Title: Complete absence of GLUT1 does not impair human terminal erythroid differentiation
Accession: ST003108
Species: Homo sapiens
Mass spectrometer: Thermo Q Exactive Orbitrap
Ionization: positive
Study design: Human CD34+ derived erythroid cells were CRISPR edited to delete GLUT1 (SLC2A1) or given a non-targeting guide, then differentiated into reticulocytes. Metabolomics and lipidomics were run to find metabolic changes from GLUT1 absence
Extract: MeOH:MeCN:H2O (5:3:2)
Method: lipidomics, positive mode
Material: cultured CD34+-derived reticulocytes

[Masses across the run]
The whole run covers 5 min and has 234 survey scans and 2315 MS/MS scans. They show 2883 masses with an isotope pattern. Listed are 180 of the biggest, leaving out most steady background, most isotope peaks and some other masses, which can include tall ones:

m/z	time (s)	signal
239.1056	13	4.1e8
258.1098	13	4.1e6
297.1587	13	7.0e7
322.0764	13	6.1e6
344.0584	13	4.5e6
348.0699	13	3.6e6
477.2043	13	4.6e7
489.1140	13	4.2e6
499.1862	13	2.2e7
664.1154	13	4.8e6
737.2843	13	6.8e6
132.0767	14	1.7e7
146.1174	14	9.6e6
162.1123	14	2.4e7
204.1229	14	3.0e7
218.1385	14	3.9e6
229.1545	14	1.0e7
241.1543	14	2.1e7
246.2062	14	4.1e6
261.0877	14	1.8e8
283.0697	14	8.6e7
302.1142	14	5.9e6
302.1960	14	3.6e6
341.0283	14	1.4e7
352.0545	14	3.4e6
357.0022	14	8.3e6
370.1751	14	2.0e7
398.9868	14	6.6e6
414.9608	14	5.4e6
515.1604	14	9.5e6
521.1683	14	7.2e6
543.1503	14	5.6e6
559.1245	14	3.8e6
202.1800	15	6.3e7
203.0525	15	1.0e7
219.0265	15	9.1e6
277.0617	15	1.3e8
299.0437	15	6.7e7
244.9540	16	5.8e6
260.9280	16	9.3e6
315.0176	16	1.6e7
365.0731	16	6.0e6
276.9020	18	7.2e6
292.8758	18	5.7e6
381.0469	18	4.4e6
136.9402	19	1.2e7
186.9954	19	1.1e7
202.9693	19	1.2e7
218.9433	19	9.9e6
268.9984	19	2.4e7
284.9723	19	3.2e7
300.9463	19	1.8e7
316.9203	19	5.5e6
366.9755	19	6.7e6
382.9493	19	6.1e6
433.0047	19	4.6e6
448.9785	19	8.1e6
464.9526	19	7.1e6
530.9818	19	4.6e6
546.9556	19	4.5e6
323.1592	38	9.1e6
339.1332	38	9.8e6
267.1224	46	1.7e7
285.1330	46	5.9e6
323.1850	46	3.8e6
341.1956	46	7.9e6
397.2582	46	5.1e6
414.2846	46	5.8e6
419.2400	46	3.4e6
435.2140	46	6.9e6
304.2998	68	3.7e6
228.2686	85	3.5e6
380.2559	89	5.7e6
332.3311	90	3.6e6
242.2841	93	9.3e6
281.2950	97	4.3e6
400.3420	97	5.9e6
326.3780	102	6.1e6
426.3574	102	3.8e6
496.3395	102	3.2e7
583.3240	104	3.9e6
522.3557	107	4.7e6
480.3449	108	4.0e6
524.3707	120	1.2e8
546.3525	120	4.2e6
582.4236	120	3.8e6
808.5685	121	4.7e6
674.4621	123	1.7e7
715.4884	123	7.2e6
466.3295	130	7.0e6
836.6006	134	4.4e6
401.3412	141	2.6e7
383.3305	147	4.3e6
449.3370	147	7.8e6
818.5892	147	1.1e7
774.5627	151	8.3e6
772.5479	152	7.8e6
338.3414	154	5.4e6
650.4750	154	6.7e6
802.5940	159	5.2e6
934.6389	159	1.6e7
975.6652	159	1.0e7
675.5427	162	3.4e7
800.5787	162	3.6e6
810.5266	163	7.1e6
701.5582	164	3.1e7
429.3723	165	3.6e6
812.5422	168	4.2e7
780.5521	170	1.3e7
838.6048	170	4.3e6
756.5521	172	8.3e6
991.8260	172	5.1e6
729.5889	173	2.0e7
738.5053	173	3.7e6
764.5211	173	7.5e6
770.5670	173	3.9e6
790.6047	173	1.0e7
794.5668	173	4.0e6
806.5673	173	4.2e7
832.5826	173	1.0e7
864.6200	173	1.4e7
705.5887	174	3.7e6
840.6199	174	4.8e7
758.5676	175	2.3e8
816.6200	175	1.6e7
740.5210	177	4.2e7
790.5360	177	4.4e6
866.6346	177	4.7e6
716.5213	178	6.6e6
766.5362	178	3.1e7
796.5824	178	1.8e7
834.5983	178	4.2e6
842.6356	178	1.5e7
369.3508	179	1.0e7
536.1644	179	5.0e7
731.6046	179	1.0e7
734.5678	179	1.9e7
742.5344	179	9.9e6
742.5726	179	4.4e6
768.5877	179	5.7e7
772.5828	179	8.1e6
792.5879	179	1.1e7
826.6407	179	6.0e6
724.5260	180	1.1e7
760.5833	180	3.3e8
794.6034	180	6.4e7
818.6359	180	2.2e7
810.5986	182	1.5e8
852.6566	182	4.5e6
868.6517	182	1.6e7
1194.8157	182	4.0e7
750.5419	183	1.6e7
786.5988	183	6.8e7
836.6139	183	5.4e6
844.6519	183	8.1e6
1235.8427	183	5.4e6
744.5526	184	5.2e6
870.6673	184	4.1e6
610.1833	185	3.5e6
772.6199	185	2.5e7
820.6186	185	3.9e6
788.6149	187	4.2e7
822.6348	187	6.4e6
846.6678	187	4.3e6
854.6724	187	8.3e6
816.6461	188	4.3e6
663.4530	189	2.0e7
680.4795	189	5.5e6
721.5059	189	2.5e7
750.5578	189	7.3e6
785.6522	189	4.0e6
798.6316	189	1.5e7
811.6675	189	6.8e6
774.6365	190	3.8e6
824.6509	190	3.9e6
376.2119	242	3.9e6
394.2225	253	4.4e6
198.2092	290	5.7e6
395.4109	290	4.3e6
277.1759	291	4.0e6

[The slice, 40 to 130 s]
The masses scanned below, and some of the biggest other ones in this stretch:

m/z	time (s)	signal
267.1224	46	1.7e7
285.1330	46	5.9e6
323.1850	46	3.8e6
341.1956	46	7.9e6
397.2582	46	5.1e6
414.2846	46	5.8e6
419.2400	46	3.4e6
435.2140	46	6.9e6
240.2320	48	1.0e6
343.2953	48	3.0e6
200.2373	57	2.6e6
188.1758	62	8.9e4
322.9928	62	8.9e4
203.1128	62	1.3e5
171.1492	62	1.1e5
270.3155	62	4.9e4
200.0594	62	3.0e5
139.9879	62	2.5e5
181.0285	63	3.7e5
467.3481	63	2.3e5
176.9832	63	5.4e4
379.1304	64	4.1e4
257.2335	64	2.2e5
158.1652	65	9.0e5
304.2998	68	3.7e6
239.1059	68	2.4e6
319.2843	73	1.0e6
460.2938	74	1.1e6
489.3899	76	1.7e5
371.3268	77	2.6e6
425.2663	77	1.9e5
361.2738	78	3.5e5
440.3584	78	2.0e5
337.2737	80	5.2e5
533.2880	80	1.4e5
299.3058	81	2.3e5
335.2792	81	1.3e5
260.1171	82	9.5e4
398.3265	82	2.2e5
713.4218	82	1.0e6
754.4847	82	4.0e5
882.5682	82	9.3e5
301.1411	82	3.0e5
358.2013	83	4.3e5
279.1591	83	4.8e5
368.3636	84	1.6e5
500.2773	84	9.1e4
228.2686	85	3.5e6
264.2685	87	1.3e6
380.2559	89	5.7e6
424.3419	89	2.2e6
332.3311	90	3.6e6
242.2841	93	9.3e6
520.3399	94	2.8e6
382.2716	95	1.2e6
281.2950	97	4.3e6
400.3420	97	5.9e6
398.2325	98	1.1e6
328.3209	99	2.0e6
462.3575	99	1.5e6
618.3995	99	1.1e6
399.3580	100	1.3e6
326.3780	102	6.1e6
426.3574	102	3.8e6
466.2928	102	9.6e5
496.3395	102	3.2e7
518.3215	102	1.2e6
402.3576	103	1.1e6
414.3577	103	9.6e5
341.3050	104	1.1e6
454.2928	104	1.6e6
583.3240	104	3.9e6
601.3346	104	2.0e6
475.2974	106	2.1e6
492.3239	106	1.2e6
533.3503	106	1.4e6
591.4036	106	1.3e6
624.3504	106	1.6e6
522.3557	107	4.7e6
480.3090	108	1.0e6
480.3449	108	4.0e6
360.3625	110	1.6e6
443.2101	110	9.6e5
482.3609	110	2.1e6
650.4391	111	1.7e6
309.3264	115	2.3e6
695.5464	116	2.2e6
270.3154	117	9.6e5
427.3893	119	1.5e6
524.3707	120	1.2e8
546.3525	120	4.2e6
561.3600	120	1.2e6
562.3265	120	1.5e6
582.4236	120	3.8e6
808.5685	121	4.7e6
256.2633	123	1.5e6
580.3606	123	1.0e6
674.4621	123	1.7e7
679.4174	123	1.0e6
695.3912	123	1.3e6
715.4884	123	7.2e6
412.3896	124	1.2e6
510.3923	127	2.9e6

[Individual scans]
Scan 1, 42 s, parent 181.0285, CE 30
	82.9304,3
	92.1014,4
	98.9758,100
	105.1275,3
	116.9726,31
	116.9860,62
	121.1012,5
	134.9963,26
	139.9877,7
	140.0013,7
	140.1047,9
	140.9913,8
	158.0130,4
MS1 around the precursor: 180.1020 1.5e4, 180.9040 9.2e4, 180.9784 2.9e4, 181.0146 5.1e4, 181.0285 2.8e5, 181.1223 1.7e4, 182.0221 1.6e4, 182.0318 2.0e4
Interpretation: Reads as inorganic or metal-containing ion. (p = 0.80)

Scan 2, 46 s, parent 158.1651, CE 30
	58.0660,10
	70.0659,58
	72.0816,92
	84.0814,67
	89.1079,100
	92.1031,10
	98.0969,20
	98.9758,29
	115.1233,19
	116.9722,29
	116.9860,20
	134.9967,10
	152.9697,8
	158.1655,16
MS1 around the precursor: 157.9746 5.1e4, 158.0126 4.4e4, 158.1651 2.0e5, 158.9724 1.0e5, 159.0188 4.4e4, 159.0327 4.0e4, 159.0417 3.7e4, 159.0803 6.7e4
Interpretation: Fragment formulas: 89.1079 C4H13N2+, 84.0814 C5H10N+, 72.0816 C4H10N+. Likely formula C8H19N3 ([M+H]+, ion C8H20N3+). (p = 0.92).
Candidates for C8H19N3 [M+H]+, with the chance of each:
N'-[3-(aziridin-1-yl)propyl]propane-1,3-diamine, NCCCNCCCN1CC1: 20%
NCC=CCNCCCCN (in silico): 12%
none of these: 68%

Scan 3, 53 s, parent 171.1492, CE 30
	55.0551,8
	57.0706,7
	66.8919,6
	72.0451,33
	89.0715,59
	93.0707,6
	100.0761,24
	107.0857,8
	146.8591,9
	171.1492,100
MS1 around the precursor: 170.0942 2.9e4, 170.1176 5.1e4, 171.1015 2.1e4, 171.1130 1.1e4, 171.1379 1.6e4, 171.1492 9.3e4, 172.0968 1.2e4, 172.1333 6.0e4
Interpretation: Peaks explained: 100.0761 C5H10NO+, 89.0715 C3H9N2O+, 72.0451 C3H6NO+. Likely formula C9H18N2O ([M+H]+, ion C9H19N2O+). (p = 0.93).
Candidates for C9H18N2O [M+H]+, with the chance of each:
3-Cyclohexyl-1,1-dimethylurea, CN(C)C(=O)NC1CCCCC1: 37%
N,N,4,4,6-pentamethyl-5,6-dihydro-1,3-oxazin-2-amine, CC1CC(C)(C)N=C(N(C)C)O1: 4%
none of these: 59%

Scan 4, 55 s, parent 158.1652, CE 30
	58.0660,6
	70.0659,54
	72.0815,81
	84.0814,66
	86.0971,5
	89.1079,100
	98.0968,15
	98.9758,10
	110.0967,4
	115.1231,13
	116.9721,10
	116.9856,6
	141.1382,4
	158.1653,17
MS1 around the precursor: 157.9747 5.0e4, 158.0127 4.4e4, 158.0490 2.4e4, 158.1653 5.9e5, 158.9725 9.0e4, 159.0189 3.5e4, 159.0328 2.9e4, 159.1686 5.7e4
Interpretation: Fragment formulas: 89.1079 C4H13N2+, 84.0814 C5H10N+, 72.0815 C4H10N+. Likely formula C8H19N3 ([M+H]+, ion C8H20N3+). (p = 0.96).
Candidates for C8H19N3 [M+H]+, with the chance of each:
NCC=CCNCCCCN (in silico): 15%
CNCCCNCC=CCN (in silico): 3%
none of these: 82%

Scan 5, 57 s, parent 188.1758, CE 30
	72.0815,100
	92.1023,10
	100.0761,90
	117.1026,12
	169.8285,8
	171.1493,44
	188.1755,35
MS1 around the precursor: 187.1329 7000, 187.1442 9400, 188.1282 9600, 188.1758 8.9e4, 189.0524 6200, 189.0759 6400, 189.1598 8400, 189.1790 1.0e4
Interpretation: Precursor loses NH3 to 171.1493. Fragment formulas: 171.1493 C9H19N2O+, 117.1026 C5H13N2O+, 100.0761 C5H10NO+, 72.0815 C4H10N+. [M+H]+ of C9H21N3O; best candidate, uncertain: N1-Acetylspermidine, CC(=O)NCCCNCCCCN. (p = 0.51). Likely class: Carboximidic acids and derivatives.
Candidates for C9H21N3O [M+H]+, with the chance of each:
N1-Acetylspermidine, CC(=O)NCCCNCCCCN: 51%
N8-Acetylspermidine, CC(=O)NCCCCNCCCN: 6%
none of these: 43%

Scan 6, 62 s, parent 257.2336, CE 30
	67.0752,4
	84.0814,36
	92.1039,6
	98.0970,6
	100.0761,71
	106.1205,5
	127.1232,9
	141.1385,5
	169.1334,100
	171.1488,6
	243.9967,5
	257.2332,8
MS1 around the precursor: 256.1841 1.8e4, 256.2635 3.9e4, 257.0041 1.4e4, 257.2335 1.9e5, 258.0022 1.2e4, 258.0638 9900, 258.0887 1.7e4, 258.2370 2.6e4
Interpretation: Fragment formulas: 169.1334 C9H17N2O+, 100.0761 C5H10NO+, 84.0814 C5H10N+. Likely formula C13H28N4O ([M+H]+, ion C13H29N4O+). (p = 0.74)

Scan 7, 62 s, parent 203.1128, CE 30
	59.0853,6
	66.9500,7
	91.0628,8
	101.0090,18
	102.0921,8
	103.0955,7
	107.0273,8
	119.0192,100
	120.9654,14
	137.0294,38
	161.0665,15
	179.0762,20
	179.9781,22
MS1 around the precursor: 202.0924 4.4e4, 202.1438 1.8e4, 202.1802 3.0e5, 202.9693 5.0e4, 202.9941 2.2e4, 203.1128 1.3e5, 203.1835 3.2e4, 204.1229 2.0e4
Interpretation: Reads as magnesium adduct ion (MgC8H19O4+). (p = 0.80) The spectrum may be mixed.

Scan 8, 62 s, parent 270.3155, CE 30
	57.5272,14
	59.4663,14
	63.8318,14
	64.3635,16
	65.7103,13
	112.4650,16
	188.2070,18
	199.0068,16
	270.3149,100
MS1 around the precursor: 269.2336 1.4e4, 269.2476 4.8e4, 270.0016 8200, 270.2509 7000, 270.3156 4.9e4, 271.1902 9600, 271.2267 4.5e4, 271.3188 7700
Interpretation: Tentative composition C18H40N+. This scan alone may not settle the call. Much of the strong signal is not assigned to this ion.

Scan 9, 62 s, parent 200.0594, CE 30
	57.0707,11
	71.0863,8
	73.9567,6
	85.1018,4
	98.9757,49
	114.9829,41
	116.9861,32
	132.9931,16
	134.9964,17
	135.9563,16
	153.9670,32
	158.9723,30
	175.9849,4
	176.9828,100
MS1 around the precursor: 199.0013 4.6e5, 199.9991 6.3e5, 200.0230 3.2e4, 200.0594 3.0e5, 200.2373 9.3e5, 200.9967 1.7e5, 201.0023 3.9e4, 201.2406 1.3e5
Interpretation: Reads as calcium adduct ion (CaC8H13N2Na+). (p = 0.72) The spectrum may be mixed.

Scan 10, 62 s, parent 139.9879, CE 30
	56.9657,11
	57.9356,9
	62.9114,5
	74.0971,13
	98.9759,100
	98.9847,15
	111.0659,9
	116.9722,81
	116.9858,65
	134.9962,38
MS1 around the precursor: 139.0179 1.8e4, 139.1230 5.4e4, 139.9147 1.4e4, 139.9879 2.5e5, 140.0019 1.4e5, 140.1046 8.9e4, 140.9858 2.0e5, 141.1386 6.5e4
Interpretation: Reads as inorganic or metal-containing ion. (p = 0.80) The spectrum may be mixed.

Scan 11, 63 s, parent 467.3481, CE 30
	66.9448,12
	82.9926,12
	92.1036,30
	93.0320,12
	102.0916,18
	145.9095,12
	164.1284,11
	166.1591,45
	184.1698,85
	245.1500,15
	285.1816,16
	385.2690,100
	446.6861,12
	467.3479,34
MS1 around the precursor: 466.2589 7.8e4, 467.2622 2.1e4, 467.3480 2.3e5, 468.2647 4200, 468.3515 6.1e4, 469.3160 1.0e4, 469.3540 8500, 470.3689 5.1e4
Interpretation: Low-mass fragments fit 166.1591 C11H20N+, 164.1284 C7H18NO3+, 102.0916 C5H12NO+.

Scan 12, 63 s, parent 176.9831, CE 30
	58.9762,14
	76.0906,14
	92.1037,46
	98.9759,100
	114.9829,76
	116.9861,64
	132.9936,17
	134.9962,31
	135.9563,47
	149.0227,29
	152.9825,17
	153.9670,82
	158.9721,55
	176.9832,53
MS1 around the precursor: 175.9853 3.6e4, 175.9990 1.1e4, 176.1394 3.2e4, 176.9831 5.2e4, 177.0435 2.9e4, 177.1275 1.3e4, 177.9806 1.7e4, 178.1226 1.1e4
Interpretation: Reads as inorganic or metal-containing ion. (p = 0.80) The spectrum may be mixed.

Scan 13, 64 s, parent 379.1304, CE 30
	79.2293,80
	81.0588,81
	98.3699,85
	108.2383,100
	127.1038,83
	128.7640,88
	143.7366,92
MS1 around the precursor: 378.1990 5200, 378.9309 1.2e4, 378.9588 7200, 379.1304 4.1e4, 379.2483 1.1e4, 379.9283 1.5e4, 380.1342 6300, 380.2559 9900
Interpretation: Ion formula C21H24KO4+; adduct and structure open. This ion alone may not settle the call. Much of the strong signal is not assigned to this ion.

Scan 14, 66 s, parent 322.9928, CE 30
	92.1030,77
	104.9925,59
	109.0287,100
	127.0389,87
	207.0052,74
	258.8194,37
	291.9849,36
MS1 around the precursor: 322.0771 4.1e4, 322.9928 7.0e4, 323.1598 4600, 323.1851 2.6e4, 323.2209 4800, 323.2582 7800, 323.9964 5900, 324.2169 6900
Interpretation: Ion formula C6H13O11P2+; adduct and structure open. This scan alone may not settle the call. Much of the strong signal is not assigned to this ion.

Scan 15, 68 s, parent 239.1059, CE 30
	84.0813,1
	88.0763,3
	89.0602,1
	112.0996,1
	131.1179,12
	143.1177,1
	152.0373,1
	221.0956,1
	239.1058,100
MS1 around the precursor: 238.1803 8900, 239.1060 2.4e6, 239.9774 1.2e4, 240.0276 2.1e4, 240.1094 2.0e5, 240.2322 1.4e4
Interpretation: C8H18N2O4S, [M+H]+: 4-(2-Hydroxyethyl)-1-piperazineethanesulfonic acid or an isomer (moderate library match). O=S(=O)([O-])CCN1CC[NH+](CCO)CC1

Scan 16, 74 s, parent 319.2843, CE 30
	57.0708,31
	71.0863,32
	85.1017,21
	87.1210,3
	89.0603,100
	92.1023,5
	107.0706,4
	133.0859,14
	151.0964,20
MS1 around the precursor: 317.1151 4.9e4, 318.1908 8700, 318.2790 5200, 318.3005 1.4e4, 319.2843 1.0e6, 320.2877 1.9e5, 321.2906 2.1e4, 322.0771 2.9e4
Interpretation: Assigned product ions: 151.0964 C6H15O4+, 107.0706 C4H11O3+, 85.1017 C6H13+, 71.0863 C5H11+, 57.0708 C4H9+. Triethylene Glycol Monododecyl Ether, C18H38O4, [M+H]+, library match (level 2). SMILES CCCCCCCCCCCCOCCOCCOCCO Branching and double-bond position are not determined by this spectrum.

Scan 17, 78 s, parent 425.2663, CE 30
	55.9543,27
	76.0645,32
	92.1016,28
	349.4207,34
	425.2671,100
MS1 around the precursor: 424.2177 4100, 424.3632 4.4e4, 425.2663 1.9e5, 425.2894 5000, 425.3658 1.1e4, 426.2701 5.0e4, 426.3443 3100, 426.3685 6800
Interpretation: Ion formula C22H42KO5+; adduct and structure open. This ion alone may not settle the call.

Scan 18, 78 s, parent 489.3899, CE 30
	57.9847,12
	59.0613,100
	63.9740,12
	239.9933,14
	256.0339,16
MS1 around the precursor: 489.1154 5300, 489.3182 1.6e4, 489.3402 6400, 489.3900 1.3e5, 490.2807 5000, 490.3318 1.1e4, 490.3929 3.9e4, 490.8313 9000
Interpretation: Tentative composition C26H53N2O6+. This ion alone may not settle the call. (p = 0.88)

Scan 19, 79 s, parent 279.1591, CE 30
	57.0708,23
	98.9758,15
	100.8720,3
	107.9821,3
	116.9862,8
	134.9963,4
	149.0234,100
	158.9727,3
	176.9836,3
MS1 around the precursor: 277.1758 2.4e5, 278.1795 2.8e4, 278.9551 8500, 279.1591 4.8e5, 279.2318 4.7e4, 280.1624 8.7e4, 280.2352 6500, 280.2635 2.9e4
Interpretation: [M+H]+ of C16H22O4; best candidate, uncertain: MEHP, CCCCC(CC)COC(=O)c1ccccc1C(=O)O. (p = 0.55). Likely class: Benzene and substituted derivatives.
Candidates for C16H22O4 [M+H]+, with the chance of each:
MEHP, CCCCC(CC)COC(=O)c1ccccc1C(=O)O: 55%
Dibutyl phthalate, CCCCOC(=O)c1ccccc1C(=O)OCCCC: 8%
Octyl hydrogen phthalate, CCCCCCCCOC(=O)c1ccccc1C(=O)O: 6%
Diisobutyl phthalate, CC(C)COC(=O)c1ccccc1C(=O)OCC(C)C: 4%
none of these: 27%

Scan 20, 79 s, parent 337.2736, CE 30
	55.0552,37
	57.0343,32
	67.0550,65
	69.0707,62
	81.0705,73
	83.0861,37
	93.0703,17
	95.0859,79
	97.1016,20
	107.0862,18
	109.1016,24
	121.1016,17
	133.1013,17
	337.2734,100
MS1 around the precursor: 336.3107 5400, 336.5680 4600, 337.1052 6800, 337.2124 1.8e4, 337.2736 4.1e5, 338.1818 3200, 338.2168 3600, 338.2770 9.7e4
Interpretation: Fragment formulas: 95.0859 C7H11+, 81.0705 C6H9+. A weak lead: MG 18:2, C21H38O4, [M+H-H2O]+. (p = 0.69)

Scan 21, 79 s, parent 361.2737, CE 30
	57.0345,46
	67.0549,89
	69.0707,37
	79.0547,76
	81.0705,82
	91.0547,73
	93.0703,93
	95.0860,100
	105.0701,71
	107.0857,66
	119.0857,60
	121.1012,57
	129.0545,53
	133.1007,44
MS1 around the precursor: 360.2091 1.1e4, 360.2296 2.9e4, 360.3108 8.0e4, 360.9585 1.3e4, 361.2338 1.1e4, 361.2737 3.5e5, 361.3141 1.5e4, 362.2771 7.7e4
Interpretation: Assigned product ions: 95.0860 C7H11+, 93.0703 C7H9+, 81.0705 C6H9+, 67.0549 C5H7+. Ion formula C23H37O3+; adduct and structure open. (p = 1.00)

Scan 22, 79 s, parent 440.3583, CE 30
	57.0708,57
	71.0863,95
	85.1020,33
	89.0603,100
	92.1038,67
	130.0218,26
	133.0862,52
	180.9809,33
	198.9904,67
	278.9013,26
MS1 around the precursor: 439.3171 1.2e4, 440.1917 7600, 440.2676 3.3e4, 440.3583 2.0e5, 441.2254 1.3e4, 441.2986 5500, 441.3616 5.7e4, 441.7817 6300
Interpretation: Tentative composition C22H50NO7+. (p = 0.67). Likely class: Organooxygen compounds.
Candidates for C22H46O7 [M+NH4]+, with the chance of each:
CCCCCCCCCCOCCOCCOCCOCCOCCOCCO: 42%
none of these: 58%

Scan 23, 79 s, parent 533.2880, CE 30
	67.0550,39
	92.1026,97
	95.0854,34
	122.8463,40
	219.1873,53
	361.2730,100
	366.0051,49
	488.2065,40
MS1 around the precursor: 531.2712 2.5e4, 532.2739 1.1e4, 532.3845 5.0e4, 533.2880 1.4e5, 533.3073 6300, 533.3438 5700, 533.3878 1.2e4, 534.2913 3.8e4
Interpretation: Fragment formulas: 95.0854 C7H11+, 67.0550 C5H7+. Tentative composition C26H46O9P+.

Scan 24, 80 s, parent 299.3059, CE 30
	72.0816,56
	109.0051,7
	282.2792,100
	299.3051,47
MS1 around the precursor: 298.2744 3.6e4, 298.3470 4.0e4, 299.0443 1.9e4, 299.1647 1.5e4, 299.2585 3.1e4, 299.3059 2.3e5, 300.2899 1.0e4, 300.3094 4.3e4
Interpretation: Precursor loses NH3 to 282.2792. Fragment formulas: 282.2792 C18H36NO+, 72.0816 C4H10N+. [M+H]+ of C18H38N2O; probably N-(4-aminobutyl)tetradecanamide, CCCCCCCCCCCCCC(=O)NCCCCN or a near isomer. (p = 0.81).
Candidates for C18H38N2O [M+H]+, with the chance of each:
N-(4-aminobutyl)tetradecanamide, CCCCCCCCCCCCCC(=O)NCCCCN: 21%
none of these: 79%

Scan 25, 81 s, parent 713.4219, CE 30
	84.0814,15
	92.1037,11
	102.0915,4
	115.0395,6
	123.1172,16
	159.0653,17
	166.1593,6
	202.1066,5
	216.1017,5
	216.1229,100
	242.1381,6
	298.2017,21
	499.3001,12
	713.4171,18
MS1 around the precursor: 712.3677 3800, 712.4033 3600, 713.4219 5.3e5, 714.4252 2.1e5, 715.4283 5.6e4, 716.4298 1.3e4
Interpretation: Fragments: 298.2017 C16H28NO4+, 216.1229 C10H18NO4+. Tentative composition C36H61N2O12+. (p = 0.67)

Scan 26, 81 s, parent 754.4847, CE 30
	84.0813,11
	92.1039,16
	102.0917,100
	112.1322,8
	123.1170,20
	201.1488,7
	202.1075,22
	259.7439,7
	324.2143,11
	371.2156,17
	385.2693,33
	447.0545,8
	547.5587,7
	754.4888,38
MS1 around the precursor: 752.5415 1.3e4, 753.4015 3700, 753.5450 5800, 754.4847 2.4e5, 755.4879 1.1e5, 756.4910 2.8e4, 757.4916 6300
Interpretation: Low-mass fragments fit 123.1170 C9H15+, 102.0917 C5H12NO+, 84.0813 C5H10N+.

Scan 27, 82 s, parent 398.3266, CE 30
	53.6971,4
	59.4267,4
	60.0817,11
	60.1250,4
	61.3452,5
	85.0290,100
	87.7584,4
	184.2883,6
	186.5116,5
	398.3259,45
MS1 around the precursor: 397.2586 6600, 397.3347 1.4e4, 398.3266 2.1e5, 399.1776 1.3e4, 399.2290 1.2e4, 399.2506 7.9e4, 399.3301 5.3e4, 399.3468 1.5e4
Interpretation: Ion formula C23H44NO4+; adduct and structure open. (p = 0.99)

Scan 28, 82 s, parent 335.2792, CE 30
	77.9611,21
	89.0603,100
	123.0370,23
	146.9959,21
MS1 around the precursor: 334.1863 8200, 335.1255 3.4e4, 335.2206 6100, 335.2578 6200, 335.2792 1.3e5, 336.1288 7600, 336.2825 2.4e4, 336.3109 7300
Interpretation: Tentative composition C18H39O5+. (p = 0.88)

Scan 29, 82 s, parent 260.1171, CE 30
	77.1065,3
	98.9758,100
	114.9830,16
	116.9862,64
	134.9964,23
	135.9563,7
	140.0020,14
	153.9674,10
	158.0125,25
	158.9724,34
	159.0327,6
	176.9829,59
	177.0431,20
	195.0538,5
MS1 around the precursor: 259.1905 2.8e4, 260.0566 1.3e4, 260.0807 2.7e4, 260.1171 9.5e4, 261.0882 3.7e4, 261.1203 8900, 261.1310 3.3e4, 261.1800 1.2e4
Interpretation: Reads as calcium adduct ion (CaC10H22NO4+). (p = 0.93)

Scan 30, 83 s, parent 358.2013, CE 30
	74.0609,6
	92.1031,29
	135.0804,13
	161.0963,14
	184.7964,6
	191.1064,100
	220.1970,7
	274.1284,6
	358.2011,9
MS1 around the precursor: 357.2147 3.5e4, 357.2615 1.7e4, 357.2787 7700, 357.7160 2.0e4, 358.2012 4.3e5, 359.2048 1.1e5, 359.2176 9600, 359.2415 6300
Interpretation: Fragment formulas: 191.1064 C12H15O2+, 161.0963 C11H13O+, 135.0804 C9H11O+. Likely Bisphenol A diglycidyl ether, CC(C)(c1ccc(OCC2CO2)cc1)c1ccc(OCC2CO2)cc1 (C21H24O4, [M+NH4]+). (p = 0.86).
Candidates for C21H24O4 [M+NH4]+, with the chance of each:
Bisphenol A diglycidyl ether, CC(C)(c1ccc(OCC2CO2)cc1)c1ccc(OCC2CO2)cc1: 86%
none of these: 14%

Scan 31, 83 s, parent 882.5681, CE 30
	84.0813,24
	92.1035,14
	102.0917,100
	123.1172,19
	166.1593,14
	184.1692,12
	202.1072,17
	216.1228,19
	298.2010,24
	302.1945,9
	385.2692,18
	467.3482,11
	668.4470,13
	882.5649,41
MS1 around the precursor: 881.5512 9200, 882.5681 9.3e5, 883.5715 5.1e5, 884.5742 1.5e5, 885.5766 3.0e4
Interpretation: Low-mass fragments fit 166.1593 C11H20N+, 123.1172 C9H15+, 102.0917 C5H12NO+, 84.0813 C5H10N+. Often a marker: 84.0813 (lysine or pipecolate immonium); isomers are possible.

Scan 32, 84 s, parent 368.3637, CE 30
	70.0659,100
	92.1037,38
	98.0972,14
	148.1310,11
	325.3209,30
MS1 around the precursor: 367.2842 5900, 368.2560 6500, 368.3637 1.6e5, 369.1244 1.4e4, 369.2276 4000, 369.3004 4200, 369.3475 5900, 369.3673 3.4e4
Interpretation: Tentative composition C22H46N3O+. This ion alone may not settle the call. (p = 0.75)

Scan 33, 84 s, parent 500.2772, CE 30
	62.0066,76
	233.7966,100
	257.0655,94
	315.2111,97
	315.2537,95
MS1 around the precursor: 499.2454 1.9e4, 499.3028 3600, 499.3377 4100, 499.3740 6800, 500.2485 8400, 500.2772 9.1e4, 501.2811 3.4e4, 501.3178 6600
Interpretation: Tentative composition C28H34N7O2+. This scan alone may not settle the call.

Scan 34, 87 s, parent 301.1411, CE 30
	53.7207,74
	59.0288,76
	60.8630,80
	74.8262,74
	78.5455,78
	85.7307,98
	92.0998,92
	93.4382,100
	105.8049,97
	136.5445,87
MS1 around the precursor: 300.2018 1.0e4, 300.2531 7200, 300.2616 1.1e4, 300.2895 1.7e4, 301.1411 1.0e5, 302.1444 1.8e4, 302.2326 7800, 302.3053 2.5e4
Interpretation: Ion formula C16H22NaO4+; adduct and structure open. This ion alone may not settle the call. Much of the strong signal is not assigned to this ion.

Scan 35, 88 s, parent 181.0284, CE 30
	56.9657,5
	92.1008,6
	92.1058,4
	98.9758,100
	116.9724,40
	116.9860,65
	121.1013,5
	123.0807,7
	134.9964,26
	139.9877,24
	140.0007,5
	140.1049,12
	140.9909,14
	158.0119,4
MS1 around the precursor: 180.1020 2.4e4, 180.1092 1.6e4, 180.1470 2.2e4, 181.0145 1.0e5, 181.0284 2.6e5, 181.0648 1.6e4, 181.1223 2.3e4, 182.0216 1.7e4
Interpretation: Reads as inorganic or metal-containing ion. (p = 0.80)

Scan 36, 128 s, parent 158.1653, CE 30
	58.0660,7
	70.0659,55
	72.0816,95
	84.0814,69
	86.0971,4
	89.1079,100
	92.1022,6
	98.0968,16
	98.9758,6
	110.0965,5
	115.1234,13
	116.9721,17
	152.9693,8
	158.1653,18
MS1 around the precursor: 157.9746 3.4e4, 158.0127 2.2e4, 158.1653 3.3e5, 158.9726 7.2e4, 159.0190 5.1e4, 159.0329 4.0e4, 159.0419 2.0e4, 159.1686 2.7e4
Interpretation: Likely formula C8H19N3 ([M+H]+, ion C8H20N3+). (p = 0.95). Likely class: Organonitrogen compounds.
Candidates for C8H19N3 [M+H]+, with the chance of each:
NCC=CCNCCCCN (in silico): 15%
CNCCCNCC=CCN (in silico): 3%
none of these: 82%

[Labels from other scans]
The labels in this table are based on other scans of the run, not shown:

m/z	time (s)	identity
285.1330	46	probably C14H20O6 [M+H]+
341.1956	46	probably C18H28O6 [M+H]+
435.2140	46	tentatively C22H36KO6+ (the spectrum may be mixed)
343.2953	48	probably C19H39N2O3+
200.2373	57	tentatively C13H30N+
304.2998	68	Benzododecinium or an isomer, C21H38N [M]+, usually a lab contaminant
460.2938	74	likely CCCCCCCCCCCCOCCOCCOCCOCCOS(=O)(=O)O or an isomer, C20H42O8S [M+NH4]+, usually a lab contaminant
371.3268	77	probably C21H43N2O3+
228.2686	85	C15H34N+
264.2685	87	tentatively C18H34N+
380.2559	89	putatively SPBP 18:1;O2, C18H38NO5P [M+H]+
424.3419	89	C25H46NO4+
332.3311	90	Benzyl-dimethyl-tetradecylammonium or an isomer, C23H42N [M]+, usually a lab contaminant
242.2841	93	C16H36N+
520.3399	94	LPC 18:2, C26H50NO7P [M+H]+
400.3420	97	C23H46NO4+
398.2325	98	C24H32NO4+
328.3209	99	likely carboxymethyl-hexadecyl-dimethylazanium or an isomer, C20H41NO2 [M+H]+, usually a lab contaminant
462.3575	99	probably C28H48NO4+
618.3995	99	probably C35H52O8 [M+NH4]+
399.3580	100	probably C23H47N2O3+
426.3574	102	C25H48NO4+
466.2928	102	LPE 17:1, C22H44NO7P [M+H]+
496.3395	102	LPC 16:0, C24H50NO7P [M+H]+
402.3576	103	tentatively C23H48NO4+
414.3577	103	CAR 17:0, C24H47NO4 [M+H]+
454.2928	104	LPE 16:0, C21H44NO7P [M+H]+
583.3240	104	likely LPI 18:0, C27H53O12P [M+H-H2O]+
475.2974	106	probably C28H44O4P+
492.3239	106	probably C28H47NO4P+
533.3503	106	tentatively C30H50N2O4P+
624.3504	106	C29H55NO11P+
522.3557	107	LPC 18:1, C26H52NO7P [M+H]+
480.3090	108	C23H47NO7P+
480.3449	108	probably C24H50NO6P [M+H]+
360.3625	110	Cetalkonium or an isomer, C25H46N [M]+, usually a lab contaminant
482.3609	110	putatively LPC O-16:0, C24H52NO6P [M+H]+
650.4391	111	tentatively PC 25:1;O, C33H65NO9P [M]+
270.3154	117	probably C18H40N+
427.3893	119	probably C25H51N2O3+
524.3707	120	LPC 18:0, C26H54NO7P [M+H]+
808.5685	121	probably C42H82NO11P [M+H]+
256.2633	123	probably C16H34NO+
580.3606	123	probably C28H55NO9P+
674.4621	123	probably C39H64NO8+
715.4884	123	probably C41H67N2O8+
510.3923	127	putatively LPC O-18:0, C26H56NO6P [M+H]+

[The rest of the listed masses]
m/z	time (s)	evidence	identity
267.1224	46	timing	probably [M+H-H2O]+ of the molecule that gives 285.1330 (C14H20O6)
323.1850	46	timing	probably [M+H-H2O]+ of the molecule that gives 341.1956 (C18H28O6)
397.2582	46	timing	probably [M+H]+ of the molecule that gives 435.2140 (tentatively C22H36O6)
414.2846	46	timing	probably [M+NH4]+ of the molecule that gives 435.2140 (tentatively C22H36O6)
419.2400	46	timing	probably [M+Na]+ of the molecule that gives 435.2140 (tentatively C22H36O6)
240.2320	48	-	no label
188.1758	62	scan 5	tentatively N1-Acetylspermidine, C9H21N3O [M+H]+
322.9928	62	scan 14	probably C6H13O11P2+ (the spectrum may be mixed)
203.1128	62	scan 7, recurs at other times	probably a magnesium adduct ion (perhaps background, or a peak's tail)
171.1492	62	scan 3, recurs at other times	probably C9H18N2O [M+H]+ (perhaps background, or a peak's tail)
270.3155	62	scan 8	tentatively C18H40N+ (the spectrum may be mixed)
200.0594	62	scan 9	probably a calcium adduct ion
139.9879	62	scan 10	probably an inorganic or metal-containing ion
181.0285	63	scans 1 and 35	probably an inorganic or metal-containing ion
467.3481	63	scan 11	no label
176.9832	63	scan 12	probably an inorganic or metal-containing ion
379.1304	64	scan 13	probably C21H24KO4+ (the spectrum may be mixed)
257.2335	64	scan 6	probably C13H28N4O [M+H]+
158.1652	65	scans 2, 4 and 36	probably C8H19N3 [M+H]+
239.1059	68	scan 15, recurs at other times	tentatively 4-(2-Hydroxyethyl)-1-piperazineethanesulfonic acid or an isomer, C8H18N2O4S [M+H]+, usually a lab contaminant (perhaps background, or a peak's tail)
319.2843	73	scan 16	putatively Triethylene Glycol Monododecyl Ether or an isomer, C18H38O4 [M+H]+, usually a lab contaminant
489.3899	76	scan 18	tentatively C26H53N2O6+
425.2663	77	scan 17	probably C22H42KO5+
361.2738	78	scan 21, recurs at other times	C23H37O3+ (perhaps background, or a peak's tail)
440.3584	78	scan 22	tentatively C22H50NO7+
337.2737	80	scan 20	tentatively MG 18:2, C21H38O4 [M+H-H2O]+
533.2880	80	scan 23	tentatively C26H46O9P+
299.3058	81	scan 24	likely N-(4-aminobutyl)tetradecanamide or an isomer, C18H38N2O [M+H]+
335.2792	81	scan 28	tentatively C18H39O5+
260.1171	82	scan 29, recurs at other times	probably a calcium adduct ion (perhaps background, or a peak's tail)
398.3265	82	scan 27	C23H44NO4+
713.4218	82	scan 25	tentatively C36H61N2O12+
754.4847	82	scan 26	no label
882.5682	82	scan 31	no label
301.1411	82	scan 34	probably C16H22NaO4+ (the spectrum may be mixed)
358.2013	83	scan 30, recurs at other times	likely Bisphenol A diglycidyl ether, C21H24O4 [M+NH4]+, usually a lab contaminant (perhaps background, or a peak's tail)
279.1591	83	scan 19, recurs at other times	tentatively MEHP, C16H22O4 [M+H]+, usually a lab contaminant (perhaps background, or a peak's tail)
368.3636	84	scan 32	tentatively C22H46N3O+
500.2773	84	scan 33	tentatively C28H34N7O2+
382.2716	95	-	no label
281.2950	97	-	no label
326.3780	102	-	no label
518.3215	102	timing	probably [M+Na]+ of the molecule that gives 496.3395 (LPC 16:0)
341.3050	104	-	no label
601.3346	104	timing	probably [M+H]+ of the molecule that gives 583.3240 (likely LPI 18:0)
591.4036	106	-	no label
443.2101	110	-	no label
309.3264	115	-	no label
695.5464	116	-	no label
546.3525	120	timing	probably [M+Na]+ of the molecule that gives 524.3707 (LPC 18:0)
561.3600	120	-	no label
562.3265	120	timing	probably [M+K]+ of the molecule that gives 524.3707 (LPC 18:0)
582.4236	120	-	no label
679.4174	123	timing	probably [M+Na]+ of the molecule that gives 674.4621 (C39H60O8)
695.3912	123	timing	probably [M+K]+ of the molecule that gives 674.4621 (C39H60O8)
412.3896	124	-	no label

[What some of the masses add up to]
- At 46 s, 2 masses probably come from one molecule, C18H28O6: 341.1956 [M+H]+ and 323.1850 [M+H-H2O]+.
- At 46 s, 2 masses probably come from one molecule, C14H20O6: 285.1330 [M+H]+ and 267.1224 [M+H-H2O]+.
- At 46 s, 4 masses probably come from one molecule, C22H36O6: 435.2140 [M+K]+, 397.2582 [M+H]+, 419.2400 [M+Na]+ and 414.2846 [M+NH4]+.
- At 102 s, 2 masses probably come from one molecule, LPC 16:0 (C24H50NO7P): 496.3395 [M+H]+ and 518.3215 [M+Na]+.
- At 104 s, 2 masses probably come from one molecule, likely LPI 18:0 (C27H53O12P): 583.3240 [M+H-H2O]+ and 601.3346 [M+H]+.
- At 120 s, 3 masses probably come from one molecule, LPC 18:0 (C26H54NO7P): 524.3707 [M+H]+, 546.3525 [M+Na]+ and 562.3265 [M+K]+.
- At 123 s, 3 masses probably come from one molecule, C39H60O8: 674.4621 [M+NH4]+, 679.4174 [M+Na]+ and 695.3912 [M+K]+.